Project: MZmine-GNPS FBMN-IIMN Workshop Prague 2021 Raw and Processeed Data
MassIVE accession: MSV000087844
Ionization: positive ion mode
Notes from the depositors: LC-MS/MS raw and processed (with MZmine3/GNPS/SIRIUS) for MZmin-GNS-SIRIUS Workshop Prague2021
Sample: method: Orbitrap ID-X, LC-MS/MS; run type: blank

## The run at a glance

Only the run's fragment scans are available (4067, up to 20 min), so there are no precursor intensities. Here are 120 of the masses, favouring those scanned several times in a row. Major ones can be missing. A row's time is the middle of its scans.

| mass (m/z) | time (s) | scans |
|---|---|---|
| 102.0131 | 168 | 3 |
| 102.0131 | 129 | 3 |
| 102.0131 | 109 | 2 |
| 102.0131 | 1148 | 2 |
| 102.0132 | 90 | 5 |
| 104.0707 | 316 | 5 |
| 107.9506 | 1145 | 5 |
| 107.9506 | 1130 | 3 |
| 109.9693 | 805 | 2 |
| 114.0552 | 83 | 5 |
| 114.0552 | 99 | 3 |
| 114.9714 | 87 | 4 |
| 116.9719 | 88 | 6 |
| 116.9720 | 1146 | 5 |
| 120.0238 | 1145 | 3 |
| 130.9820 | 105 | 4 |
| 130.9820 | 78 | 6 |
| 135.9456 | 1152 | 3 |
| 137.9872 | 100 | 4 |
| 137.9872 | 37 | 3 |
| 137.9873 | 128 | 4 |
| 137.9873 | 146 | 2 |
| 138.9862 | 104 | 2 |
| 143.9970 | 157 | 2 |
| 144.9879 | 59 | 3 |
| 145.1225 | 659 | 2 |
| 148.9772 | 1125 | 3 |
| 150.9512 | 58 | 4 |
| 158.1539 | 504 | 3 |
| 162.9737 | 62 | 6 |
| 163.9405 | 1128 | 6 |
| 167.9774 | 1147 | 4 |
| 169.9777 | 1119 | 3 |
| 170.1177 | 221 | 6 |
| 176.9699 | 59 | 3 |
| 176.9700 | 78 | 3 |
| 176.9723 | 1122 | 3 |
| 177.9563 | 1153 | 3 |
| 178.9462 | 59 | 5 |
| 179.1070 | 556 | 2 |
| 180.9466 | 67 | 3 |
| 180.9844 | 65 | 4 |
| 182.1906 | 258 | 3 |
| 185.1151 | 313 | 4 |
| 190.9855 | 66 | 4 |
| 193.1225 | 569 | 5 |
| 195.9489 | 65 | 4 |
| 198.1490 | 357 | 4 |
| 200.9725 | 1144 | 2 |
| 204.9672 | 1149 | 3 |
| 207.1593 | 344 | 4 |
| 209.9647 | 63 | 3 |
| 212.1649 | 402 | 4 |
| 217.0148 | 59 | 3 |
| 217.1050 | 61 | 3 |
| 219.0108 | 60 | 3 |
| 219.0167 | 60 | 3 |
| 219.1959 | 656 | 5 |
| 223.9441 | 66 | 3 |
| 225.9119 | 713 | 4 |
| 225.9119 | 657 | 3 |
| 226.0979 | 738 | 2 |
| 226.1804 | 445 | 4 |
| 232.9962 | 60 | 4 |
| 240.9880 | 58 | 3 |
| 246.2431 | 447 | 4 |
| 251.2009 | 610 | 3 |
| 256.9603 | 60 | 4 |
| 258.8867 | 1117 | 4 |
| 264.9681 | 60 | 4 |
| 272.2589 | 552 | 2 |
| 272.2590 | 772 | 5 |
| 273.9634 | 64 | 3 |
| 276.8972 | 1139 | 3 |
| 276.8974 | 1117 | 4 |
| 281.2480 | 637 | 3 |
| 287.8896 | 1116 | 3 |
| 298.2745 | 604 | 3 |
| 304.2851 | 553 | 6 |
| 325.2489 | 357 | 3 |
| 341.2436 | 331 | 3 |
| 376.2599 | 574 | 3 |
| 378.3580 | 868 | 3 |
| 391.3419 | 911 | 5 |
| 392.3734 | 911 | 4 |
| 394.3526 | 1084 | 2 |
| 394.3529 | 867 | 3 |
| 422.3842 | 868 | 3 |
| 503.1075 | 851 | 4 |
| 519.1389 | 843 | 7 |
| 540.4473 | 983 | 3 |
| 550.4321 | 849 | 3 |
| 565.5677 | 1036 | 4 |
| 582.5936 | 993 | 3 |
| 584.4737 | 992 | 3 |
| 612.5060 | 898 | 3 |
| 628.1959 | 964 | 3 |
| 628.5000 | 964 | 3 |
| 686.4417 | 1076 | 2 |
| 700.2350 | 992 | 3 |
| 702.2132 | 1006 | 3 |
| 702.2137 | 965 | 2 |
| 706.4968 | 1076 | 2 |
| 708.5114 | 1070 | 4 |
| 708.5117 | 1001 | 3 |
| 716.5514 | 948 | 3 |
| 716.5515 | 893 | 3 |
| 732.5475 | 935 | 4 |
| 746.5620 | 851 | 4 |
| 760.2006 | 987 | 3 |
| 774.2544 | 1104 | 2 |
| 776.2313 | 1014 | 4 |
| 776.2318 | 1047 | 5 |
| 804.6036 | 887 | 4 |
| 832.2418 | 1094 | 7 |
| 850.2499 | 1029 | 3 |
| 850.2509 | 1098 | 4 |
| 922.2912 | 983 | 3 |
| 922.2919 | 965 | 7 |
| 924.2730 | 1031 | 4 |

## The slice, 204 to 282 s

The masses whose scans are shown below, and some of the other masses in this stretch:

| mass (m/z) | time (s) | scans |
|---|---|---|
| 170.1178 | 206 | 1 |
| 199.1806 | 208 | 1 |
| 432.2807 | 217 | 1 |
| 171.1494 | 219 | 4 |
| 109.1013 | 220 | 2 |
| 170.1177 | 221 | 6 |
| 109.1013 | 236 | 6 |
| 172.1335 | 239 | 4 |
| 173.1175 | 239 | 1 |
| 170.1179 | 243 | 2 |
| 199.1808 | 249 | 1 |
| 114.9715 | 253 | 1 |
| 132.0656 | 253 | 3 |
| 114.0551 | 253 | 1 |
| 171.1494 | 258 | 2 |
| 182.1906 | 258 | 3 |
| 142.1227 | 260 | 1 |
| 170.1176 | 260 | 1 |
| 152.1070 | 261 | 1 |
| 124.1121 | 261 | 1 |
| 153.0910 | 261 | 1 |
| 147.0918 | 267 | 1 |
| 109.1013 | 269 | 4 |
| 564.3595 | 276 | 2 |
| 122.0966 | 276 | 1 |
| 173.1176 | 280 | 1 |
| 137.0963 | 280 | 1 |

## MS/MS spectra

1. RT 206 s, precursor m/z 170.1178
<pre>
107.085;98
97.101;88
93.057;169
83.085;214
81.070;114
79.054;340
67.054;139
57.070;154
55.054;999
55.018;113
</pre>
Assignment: The ion is C9H16NO2+. (p = 0.99).
Structure candidates for C9H15NO2 [M+H]+, most likely first: azecane-2,10-dione, O=C1CCCCCCCC(=O)N1 (0.10); other (0.90)
Assigned peaks: 107.085: C8H11+; 97.101: C7H13+; 93.057: C6H7N+•; 83.085: C6H11+; 81.070: C6H9+; 79.054: C6H7+; 67.054: C5H7+; 57.070: C4H9+; 55.054: C4H7+; 55.018: C3H3O+

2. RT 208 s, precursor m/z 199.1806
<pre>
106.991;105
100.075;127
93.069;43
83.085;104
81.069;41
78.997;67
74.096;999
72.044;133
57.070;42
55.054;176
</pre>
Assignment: C11H23N2O+; most likely C11H22N2O as [M+H]+. No structure assigned. (p = 0.96).
Structure candidates for C11H22N2O [M+H]+, most likely first: 3-cyclohexyl-1,1-diethylurea, CCN(CC)C(=O)NC1CCCCC1 (0.11); 3-(cyclopentylmethyl)-1,1-diethylurea, CCN(CC)C(=O)NCC1CCCC1 (0.04); other (0.85)
Assigned peaks: 100.075: C5H10NO+; 93.069: C7H9+; 83.085: C6H11+; 81.069: C6H9+; 74.096: C4H12N+; 72.044: C3H6NO+; 57.070: C4H9+; 55.054: C4H7+

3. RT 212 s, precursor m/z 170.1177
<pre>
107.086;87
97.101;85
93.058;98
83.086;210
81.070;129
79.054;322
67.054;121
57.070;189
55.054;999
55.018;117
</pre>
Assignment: The ion is C9H16NO2+. (p = 0.99).
Assigned peaks: 107.086: C8H11+; 97.101: C7H13+; 83.086: C6H11+; 81.070: C6H9+; 79.054: C6H7+; 67.054: C5H7+; 57.070: C4H9+; 55.054: C4H7+; 55.018: C3H3O+

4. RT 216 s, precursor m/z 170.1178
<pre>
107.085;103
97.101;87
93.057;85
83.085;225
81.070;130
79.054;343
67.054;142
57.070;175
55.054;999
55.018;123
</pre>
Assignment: The ion is C9H16NO2+. (p = 0.99).
Assigned peaks: 107.085: C8H11+; 97.101: C7H13+; 83.085: C6H11+; 81.070: C6H9+; 79.054: C6H7+; 67.054: C5H7+; 57.070: C4H9+; 55.054: C4H7+; 55.018: C3H3O+

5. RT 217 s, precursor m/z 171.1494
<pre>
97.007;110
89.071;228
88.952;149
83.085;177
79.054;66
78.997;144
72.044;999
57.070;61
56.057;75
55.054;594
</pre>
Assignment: C9H19N2O+; most likely C9H18N2O as [M+H]+. No structure assigned. (p = 0.93).
Structure candidates for C9H18N2O [M+H]+, most likely first: 3-Cyclohexyl-1,1-dimethylurea, CN(C)C(=O)NC1CCCCC1 (0.49); other (0.51)
Assigned peaks: 89.071: C3H9N2O+; 83.085: C6H11+; 79.054: C6H7+; 72.044: C3H6NO+; 57.070: C4H9+; 55.054: C4H7+

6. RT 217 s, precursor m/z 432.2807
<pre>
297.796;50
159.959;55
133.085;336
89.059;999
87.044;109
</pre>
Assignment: The ion is C18H42NO10+. (p = 0.97).
Assigned peaks: 133.085: C6H13O3+; 89.059: C4H9O2+; 87.044: C4H7O2+

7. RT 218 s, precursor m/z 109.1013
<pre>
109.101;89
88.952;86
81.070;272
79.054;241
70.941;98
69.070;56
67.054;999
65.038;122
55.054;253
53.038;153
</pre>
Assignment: The ion is C8H13+. (p = 1.00).
Assigned peaks: 109.101: precursor; 81.070: C6H9+; 79.054: C6H7+; 69.070: C5H9+; 67.054: C5H7+; 65.038: C5H5+; 55.054: C4H7+; 53.038: C4H5+

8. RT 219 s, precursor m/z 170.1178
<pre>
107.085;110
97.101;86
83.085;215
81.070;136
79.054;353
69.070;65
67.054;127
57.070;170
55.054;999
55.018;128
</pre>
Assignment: The ion is C9H16NO2+. (p = 0.99).
Assigned peaks: 107.085: C8H11+; 97.101: C7H13+; 83.085: C6H11+; 81.070: C6H9+; 79.054: C6H7+; 69.070: C5H9+; 67.054: C5H7+; 57.070: C4H9+; 55.054: C4H7+; 55.018: C3H3O+

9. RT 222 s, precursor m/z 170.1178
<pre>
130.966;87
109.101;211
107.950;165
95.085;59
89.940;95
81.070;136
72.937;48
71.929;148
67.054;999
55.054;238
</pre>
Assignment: The ion is C9H16NO2+. (p = 0.99).
Assigned peaks: 109.101: C8H13+; 95.085: C7H11+; 81.070: C6H9+; 67.054: C5H7+; 55.054: C4H7+

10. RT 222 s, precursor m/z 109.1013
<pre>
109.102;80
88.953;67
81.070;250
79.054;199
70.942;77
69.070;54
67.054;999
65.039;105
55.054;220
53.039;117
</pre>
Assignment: The ion is C8H13+. (p = 1.00).
Assigned peaks: 109.102: precursor; 81.070: C6H9+; 79.054: C6H7+; 69.070: C5H9+; 67.054: C5H7+; 65.039: C5H5+; 55.054: C4H7+; 53.039: C4H5+

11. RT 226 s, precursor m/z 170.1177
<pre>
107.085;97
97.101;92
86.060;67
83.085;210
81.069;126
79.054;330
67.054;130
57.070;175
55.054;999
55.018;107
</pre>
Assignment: The ion is C9H16NO2+. (p = 0.99).
Assigned peaks: 107.085: C8H11+; 97.101: C7H13+; 86.060: C4H8NO+; 83.085: C6H11+; 81.069: C6H9+; 79.054: C6H7+; 67.054: C5H7+; 57.070: C4H9+; 55.054: C4H7+; 55.018: C3H3O+

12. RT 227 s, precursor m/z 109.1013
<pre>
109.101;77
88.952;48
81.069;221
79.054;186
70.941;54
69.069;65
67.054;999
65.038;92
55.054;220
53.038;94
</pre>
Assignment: The ion is C8H13+. (p = 1.00).
Assigned peaks: 109.101: precursor; 81.069: C6H9+; 79.054: C6H7+; 69.069: C5H9+; 67.054: C5H7+; 65.038: C5H5+; 55.054: C4H7+; 53.038: C4H5+

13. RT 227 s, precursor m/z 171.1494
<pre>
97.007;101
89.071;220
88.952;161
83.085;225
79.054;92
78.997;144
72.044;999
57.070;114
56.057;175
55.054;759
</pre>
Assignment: C9H19N2O+; most likely C9H18N2O as [M+H]+. No structure assigned. (p = 0.92).
Structure candidates for C9H18N2O [M+H]+, most likely first: 3-Cyclohexyl-1,1-dimethylurea, CN(C)C(=O)NC1CCCCC1 (0.49); other (0.51)
Assigned peaks: 89.071: C3H9N2O+; 83.085: C6H11+; 79.054: C6H7+; 72.044: C3H6NO+; 57.070: C4H9+; 55.054: C4H7+

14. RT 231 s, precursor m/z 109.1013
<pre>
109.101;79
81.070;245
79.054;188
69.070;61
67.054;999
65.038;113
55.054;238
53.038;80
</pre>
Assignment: The ion is C8H13+. (p = 1.00).
Assigned peaks: 109.101: precursor; 81.070: C6H9+; 79.054: C6H7+; 69.070: C5H9+; 67.054: C5H7+; 65.038: C5H5+; 55.054: C4H7+; 53.038: C4H5+

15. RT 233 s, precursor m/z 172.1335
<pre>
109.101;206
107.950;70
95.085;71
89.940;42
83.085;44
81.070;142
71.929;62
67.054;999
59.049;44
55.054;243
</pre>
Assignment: The ion is C9H18NO2+. (p = 0.99).
Assigned peaks: 109.101: C8H13+; 95.085: C7H11+; 83.085: C6H11+; 81.070: C6H9+; 67.054: C5H7+; 59.049: C3H7O+; 55.054: C4H7+

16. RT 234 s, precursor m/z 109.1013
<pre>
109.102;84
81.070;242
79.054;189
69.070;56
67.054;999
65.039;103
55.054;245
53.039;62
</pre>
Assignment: The ion is C8H13+. (p = 1.00).
Assigned peaks: 109.102: precursor; 81.070: C6H9+; 79.054: C6H7+; 69.070: C5H9+; 67.054: C5H7+; 65.039: C5H5+; 55.054: C4H7+; 53.039: C4H5+

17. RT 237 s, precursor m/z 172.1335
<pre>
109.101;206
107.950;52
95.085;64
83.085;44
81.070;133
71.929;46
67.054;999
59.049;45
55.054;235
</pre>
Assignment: The ion is C9H18NO2+. (p = 0.99).
Assigned peaks: 109.101: C8H13+; 95.085: C7H11+; 83.085: C6H11+; 81.070: C6H9+; 67.054: C5H7+; 59.049: C3H7O+; 55.054: C4H7+

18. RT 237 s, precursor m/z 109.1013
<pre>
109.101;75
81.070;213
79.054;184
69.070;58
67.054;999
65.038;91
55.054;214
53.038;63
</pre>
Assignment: The ion is C8H13+. (p = 1.00).
Assigned peaks: 109.101: precursor; 81.070: C6H9+; 79.054: C6H7+; 69.070: C5H9+; 67.054: C5H7+; 65.038: C5H5+; 55.054: C4H7+; 53.038: C4H5+

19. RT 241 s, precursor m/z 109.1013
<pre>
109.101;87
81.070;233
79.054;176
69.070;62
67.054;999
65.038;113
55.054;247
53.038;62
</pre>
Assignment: The ion is C8H13+. (p = 1.00).
Assigned peaks: 109.101: precursor; 81.070: C6H9+; 79.054: C6H7+; 69.070: C5H9+; 67.054: C5H7+; 65.038: C5H5+; 55.054: C4H7+; 53.038: C4H5+

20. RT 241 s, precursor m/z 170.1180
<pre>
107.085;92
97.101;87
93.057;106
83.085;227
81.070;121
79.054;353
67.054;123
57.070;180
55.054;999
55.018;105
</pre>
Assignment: The ion is C9H16NO2+. (p = 0.99).
Structure candidates for C9H15NO2 [M+H]+, most likely first: azecane-2,10-dione, O=C1CCCCCCCC(=O)N1 (0.10); other (0.90)
Assigned peaks: 107.085: C8H11+; 97.101: C7H13+; 93.057: C6H7N+•; 83.085: C6H11+; 81.070: C6H9+; 79.054: C6H7+; 67.054: C5H7+; 57.070: C4H9+; 55.054: C4H7+; 55.018: C3H3O+

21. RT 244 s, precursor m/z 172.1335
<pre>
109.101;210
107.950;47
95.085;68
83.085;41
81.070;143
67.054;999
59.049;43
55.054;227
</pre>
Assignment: The ion is C9H18NO2+. (p = 0.99).
Assigned peaks: 109.101: C8H13+; 95.085: C7H11+; 83.085: C6H11+; 81.070: C6H9+; 67.054: C5H7+; 59.049: C3H7O+; 55.054: C4H7+

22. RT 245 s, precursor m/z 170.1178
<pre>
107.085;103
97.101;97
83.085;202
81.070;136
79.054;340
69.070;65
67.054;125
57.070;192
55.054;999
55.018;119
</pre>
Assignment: The ion is C9H16NO2+. (p = 0.99).
Assigned peaks: 107.085: C8H11+; 97.101: C7H13+; 83.085: C6H11+; 81.070: C6H9+; 79.054: C6H7+; 69.070: C5H9+; 67.054: C5H7+; 57.070: C4H9+; 55.054: C4H7+; 55.018: C3H3O+

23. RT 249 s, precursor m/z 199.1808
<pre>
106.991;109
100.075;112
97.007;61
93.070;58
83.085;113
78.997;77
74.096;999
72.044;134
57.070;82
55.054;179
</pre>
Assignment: C11H23N2O+; most likely C11H22N2O as [M+H]+. No structure assigned. (p = 0.92).
Structure candidates for C11H22N2O [M+H]+, most likely first: 3-cyclohexyl-1,1-diethylurea, CCN(CC)C(=O)NC1CCCCC1 (0.34); 3-(cyclopentylmethyl)-1,1-diethylurea, CCN(CC)C(=O)NCC1CCCC1 (0.04); other (0.62)
Assigned peaks: 100.075: C5H10NO+; 93.070: C7H9+; 83.085: C6H11+; 74.096: C4H12N+; 72.044: C3H6NO+; 57.070: C4H9+; 55.054: C4H7+

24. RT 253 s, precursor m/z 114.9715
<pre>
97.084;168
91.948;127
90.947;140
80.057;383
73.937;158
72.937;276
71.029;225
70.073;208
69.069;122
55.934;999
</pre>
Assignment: Likely iron adduct ion: FeC2H5NO+. (p = 0.97)

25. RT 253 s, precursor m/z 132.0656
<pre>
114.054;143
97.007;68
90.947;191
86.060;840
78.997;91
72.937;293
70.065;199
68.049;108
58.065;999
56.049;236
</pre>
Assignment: C5H10NO3+; most likely C5H9NO3 as [M+H]+. No structure assigned. (p = 0.85).
Assigned peaks: 114.054: C5H8NO2+; 86.060: C4H8NO+; 70.065: C4H8N+; 68.049: C4H6N+; 58.065: C3H8N+; 56.049: C3H6N+

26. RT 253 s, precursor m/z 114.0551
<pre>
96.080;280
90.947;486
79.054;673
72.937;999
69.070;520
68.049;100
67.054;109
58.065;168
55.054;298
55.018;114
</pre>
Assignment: Tentative composition C5H8NO2+. Some main peaks are unassigned, so the spectrum may be mixed.

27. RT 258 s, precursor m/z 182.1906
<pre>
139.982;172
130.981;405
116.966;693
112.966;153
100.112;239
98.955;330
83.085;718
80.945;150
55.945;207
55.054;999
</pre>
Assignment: The ion is C12H24N+. Some main peaks are unassigned, so the spectrum may be mixed.

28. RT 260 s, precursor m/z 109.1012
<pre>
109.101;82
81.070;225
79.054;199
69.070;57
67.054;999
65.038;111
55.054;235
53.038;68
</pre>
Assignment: The ion is C8H13+. (p = 1.00).
Assigned peaks: 109.101: precursor; 81.070: C6H9+; 79.054: C6H7+; 69.070: C5H9+; 67.054: C5H7+; 65.038: C5H5+; 55.054: C4H7+; 53.038: C4H5+

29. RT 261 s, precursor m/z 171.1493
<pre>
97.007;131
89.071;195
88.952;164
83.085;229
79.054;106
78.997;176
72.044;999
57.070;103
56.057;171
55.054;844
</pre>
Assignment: C9H19N2O+; most likely C9H18N2O as [M+H]+. No structure assigned. (p = 0.97).
Structure candidates for C9H18N2O [M+H]+, most likely first: 3-Cyclohexyl-1,1-dimethylurea, CN(C)C(=O)NC1CCCCC1 (0.35); other (0.65)
Assigned peaks: 89.071: C3H9N2O+; 83.085: C6H11+; 79.054: C6H7+; 72.044: C3H6NO+; 57.070: C4H9+; 55.054: C4H7+

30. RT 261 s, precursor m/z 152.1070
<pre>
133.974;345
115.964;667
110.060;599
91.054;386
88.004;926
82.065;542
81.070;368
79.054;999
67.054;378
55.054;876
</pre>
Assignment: The ion is C9H14NO+. (p = 0.99).
Assigned peaks: 110.060: C6H8NO+; 91.054: C7H7+; 82.065: C5H8N+; 81.070: C6H9+; 79.054: C6H7+; 67.054: C5H7+; 55.054: C4H7+

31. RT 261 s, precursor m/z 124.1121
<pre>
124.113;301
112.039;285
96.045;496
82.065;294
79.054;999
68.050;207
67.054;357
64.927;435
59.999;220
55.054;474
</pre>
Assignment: C8H14N+; most likely C8H13N as [M+H]+. No structure assigned. (p = 0.91).
Structure candidates for C8H13N [M+H]+, most likely first: 8-azatricyclo[4.3.0.01,4]nonane, C1CC23CNCC2CC13 (0.07); 4-azatricyclo[5.2.0.01,4]nonane, C1CN2CCC23CCC13 (0.05); 1-ethyl-2,5-dimethylpyrrole, CCn1c(C)ccc1C (0.04); CC1CCN2C=CCC12 (in silico) (0.03); other (0.81)
Assigned peaks: 124.113: precursor; 82.065: C5H8N+; 79.054: C6H7+; 68.050: C4H6N+; 67.054: C5H7+; 55.054: C4H7+

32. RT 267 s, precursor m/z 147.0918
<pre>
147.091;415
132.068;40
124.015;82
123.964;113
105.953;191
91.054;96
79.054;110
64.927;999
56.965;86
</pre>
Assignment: The ion is C9H11N2+. A better scan would help confirm this. Some main peaks are unassigned, so the spectrum may be mixed.

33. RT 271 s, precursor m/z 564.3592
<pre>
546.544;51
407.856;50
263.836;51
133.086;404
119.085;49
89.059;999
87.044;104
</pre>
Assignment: C24H50O13, seen as [M+NH4]+; assigned to dodecaethylene glycol, OCCOCCOCCOCCOCCOCCOCCOCCOCCOCCOCCOCCO. (p = 0.94). Class: Organooxygen compounds.
Structure candidates for C24H50O13 [M+NH4]+, most likely first: dodecaethylene glycol, OCCOCCOCCOCCOCCOCCOCCOCCOCCOCCOCCOCCO (0.94); other (0.06)
Assigned peaks: 133.086: C6H13O3+ (piece *CCOCCOCCO); 119.085: C9H11+; 89.059: C4H9O2+ (piece *CCOCCO); 87.044: C4H7O2+

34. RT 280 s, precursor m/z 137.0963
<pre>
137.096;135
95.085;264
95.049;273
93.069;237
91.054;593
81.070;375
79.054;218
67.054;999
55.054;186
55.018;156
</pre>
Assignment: The ion is C9H13O+. (p = 1.00).
Assigned peaks: 137.096: precursor; 95.085: C7H11+; 95.049: C6H7O+; 93.069: C7H9+; 91.054: C7H7+; 81.070: C6H9+; 79.054: C6H7+; 67.054: C5H7+; 55.054: C4H7+; 55.018: C3H3O+

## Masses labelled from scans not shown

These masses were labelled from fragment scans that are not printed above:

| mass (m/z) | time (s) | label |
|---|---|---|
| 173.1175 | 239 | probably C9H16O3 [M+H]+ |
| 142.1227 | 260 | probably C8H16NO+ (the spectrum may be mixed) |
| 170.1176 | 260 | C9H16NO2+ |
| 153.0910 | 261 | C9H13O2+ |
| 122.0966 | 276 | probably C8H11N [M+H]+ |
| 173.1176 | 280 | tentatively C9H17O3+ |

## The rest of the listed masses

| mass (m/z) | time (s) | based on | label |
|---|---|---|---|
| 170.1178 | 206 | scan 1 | C9H16NO2+ |
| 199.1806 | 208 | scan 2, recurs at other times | probably C11H22N2O [M+H]+ (perhaps background, or a peak's tail) |
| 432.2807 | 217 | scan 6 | C18H42NO10+ |
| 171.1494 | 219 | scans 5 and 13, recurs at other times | probably C9H18N2O [M+H]+ (perhaps background, or a peak's tail) |
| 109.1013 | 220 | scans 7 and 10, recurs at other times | C8H13+ (perhaps background, or a peak's tail) |
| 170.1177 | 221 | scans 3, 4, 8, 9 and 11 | C9H16NO2+ |
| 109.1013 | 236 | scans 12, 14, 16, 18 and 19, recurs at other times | C8H13+ (perhaps background, or a peak's tail) |
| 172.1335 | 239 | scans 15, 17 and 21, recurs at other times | C9H18NO2+ (perhaps background, or a peak's tail) |
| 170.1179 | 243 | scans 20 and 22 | C9H16NO2+ |
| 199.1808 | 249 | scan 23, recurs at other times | probably C11H22N2O [M+H]+ (perhaps background, or a peak's tail) |
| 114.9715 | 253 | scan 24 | probably an iron adduct ion |
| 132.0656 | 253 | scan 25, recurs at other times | probably C5H9NO3 [M+H]+ (perhaps background, or a peak's tail) |
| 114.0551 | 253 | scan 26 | tentatively C5H8NO2+ (the spectrum may be mixed) |
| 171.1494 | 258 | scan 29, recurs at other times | probably C9H18N2O [M+H]+ (perhaps background, or a peak's tail) |
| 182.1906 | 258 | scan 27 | probably C12H24N+ (the spectrum may be mixed) |
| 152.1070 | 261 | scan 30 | C9H14NO+ |
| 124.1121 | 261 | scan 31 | probably C8H13N [M+H]+ |
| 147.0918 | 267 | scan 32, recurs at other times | probably C9H11N2+ (the spectrum may be mixed) (perhaps background, or a peak's tail) |
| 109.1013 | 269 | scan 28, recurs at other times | C8H13+ (perhaps background, or a peak's tail) |
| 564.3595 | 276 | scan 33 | dodecaethylene glycol, C24H50O13 [M+NH4]+, usually a lab contaminant |
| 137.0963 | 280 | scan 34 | C9H13O+ |